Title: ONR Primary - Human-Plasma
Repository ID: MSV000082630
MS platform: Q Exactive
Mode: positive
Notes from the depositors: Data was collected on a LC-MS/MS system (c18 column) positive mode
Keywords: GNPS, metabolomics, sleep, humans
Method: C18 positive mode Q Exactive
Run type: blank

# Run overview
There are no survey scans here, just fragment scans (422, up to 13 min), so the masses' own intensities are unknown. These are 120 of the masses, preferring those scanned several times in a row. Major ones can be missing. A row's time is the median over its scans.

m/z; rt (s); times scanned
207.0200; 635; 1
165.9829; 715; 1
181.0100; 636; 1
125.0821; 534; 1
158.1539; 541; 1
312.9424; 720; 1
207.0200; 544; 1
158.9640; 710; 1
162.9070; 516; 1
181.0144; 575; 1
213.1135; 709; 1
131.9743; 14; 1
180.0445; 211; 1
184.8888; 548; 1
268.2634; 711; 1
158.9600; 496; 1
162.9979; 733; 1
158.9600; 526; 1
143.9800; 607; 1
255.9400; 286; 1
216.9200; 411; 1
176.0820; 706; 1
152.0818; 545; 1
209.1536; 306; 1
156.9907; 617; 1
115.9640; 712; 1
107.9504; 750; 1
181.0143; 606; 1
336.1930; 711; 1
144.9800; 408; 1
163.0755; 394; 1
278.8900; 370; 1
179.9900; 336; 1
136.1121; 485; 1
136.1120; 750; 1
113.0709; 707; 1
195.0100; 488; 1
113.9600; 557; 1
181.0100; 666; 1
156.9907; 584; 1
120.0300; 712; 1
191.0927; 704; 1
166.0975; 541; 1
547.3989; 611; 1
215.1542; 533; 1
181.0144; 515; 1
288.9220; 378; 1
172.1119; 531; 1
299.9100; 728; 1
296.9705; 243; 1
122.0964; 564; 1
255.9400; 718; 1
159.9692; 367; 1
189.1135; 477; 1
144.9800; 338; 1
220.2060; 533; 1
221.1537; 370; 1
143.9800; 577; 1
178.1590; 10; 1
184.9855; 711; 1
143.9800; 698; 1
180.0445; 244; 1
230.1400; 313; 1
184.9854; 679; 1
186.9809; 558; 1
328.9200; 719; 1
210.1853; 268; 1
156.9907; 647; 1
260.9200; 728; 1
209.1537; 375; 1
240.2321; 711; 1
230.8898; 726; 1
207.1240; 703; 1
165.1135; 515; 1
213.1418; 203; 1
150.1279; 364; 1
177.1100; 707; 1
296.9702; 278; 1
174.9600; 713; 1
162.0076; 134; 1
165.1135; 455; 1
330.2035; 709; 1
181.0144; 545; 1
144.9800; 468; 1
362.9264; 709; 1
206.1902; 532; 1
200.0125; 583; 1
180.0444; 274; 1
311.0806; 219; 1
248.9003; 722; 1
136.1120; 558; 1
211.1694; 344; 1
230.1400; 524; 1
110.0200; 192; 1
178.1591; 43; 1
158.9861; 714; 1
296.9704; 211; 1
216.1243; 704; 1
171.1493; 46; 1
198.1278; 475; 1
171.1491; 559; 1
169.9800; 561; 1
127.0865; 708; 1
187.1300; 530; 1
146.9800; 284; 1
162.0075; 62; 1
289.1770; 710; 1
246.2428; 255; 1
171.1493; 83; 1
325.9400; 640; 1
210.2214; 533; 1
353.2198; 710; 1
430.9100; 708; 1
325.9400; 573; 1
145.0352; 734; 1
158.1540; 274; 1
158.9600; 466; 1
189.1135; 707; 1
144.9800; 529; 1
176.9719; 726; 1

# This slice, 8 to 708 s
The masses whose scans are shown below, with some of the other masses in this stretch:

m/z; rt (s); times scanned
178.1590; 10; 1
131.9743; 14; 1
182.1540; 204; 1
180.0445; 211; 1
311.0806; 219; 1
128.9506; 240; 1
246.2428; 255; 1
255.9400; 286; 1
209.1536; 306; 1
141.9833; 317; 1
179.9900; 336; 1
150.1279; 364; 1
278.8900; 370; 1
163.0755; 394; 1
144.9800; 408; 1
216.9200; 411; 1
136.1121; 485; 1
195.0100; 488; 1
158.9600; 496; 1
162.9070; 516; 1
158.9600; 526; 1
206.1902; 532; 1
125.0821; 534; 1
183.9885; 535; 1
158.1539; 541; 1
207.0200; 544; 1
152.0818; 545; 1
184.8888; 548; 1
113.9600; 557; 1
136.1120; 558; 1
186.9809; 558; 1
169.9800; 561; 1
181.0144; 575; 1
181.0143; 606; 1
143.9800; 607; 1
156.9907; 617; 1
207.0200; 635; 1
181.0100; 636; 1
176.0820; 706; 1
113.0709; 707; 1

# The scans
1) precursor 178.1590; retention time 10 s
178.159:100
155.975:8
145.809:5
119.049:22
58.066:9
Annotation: Ion C12H20N+, likely [M+H]+ of C12H19N; structure open.

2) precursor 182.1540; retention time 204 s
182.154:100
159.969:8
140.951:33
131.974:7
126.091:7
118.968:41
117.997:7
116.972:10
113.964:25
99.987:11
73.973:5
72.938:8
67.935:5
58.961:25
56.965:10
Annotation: Likely inorganic or metal-containing ion. (p = 0.80)

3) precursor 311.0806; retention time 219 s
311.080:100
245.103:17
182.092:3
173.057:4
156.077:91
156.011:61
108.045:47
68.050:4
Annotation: Likely Sulfadimethoxine, COc1cc(NS(=O)(=O)c2ccc(N)cc2)nc(OC)n1 (C12H14N4O4S, [M+H]+). (p = 0.77).
Fragment ions:
- 68.050 = C4H6N+
- 108.045 = C6H6NO+
- 156.011 = C6H6NO2S+ (*S(=O)(=O)c1ccc(N)cc1)
- 156.077 = C6H10N3O2+ (*Nc1cc(OC)nc(OC)n1)
- 245.103 = C12H13N4O2+ (loss of H2O2S)
- 311.080 = C12H15N4O4S+ (precursor)
Possible structures for C12H14N4O4S [M+H]+ (probability):
- Sulfadimethoxine, COc1cc(NS(=O)(=O)c2ccc(N)cc2)nc(OC)n1, p=77%
- sulphamoprine, COc1cc(OC)nc(NS(=O)(=O)c2ccc(N)cc2)n1, p=9%
- Sulfadoxine, COc1ncnc(NS(=O)(=O)c2ccc(N)cc2)c1OC, p=5%
- something else, p=9%

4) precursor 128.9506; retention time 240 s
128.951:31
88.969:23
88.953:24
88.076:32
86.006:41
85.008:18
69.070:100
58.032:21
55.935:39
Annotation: Likely inorganic or metal-containing ion. This scan alone may not settle the call. (p = 0.78)

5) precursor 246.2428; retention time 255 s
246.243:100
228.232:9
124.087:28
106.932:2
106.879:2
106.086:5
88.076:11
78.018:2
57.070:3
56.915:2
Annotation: The ion is C14H32NO2+.

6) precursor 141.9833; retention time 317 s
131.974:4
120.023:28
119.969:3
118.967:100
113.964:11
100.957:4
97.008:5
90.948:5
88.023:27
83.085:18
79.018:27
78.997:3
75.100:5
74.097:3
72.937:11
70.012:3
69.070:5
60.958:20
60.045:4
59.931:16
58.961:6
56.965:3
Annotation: Not annotated.

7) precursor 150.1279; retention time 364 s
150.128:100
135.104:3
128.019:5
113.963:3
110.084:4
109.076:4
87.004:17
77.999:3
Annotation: The ion is C10H16N+.

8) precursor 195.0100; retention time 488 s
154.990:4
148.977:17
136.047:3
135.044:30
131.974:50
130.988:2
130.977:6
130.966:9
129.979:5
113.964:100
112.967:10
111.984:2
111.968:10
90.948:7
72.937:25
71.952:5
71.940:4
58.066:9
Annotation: Likely inorganic or metal-containing ion. (p = 0.80)

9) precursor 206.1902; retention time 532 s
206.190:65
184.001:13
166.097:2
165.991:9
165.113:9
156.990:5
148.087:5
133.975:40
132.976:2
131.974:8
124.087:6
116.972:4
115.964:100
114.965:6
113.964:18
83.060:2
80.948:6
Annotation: Best ion formula, uncertain: C14H24N+. Another ion of the same compound would help confirm this. Some main peaks are unassigned, so the spectrum may be mixed.

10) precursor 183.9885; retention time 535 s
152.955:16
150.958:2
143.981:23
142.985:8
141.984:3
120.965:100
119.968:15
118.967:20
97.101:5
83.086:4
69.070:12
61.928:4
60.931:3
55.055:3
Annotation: Likely inorganic or metal-containing ion. (p = 0.65)

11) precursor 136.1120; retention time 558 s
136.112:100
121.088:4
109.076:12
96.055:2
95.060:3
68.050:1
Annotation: The ion is C9H14N+.

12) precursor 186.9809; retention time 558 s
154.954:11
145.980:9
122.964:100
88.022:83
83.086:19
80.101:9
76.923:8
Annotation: Likely inorganic or metal-containing ion. This scan alone may not settle the call. (p = 0.78)

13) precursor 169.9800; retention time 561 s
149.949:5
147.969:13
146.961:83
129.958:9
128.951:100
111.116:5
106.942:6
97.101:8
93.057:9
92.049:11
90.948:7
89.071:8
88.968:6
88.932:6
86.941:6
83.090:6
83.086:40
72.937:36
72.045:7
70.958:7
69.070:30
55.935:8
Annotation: Likely inorganic or metal-containing ion. (p = 0.80)

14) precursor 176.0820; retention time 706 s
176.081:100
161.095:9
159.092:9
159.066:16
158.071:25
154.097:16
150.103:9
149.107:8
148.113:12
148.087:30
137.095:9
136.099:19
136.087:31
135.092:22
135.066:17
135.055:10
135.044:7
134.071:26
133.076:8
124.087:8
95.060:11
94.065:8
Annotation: The ion is C9H10N3O+.

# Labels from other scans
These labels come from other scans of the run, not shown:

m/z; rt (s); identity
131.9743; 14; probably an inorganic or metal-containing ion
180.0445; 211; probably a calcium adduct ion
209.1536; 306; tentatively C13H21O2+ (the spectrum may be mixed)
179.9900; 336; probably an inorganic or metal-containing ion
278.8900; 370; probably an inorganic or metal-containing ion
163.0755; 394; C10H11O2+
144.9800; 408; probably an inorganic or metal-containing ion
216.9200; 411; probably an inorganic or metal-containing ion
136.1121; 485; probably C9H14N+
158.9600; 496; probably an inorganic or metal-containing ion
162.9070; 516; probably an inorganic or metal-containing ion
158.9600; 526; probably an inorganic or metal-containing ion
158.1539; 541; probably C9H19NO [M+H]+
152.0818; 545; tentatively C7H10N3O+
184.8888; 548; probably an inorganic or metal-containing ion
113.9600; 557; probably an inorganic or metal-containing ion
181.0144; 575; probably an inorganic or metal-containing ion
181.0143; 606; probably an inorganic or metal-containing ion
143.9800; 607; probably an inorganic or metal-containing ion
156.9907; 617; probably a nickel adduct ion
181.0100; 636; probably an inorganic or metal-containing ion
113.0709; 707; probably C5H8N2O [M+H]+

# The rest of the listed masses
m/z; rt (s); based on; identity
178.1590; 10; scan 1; probably C12H19N [M+H]+
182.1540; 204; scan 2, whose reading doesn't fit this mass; unassigned
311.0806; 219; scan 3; likely Sulfadimethoxine, C12H14N4O4S [M+H]+, often an added standard
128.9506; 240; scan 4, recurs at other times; probably an inorganic or metal-containing ion (perhaps background, or a peak's tail)
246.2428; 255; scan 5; probably C14H32NO2+
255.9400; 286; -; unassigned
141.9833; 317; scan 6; unassigned
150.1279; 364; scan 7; probably C10H16N+
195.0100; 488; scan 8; probably an inorganic or metal-containing ion
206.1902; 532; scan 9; tentatively C14H24N+ (the spectrum may be mixed)
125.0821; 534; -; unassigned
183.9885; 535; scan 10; probably an inorganic or metal-containing ion
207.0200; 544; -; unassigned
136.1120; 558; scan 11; probably C9H14N+
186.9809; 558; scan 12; probably an inorganic or metal-containing ion
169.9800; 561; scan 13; probably an inorganic or metal-containing ion
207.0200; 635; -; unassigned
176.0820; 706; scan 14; probably C9H10N3O+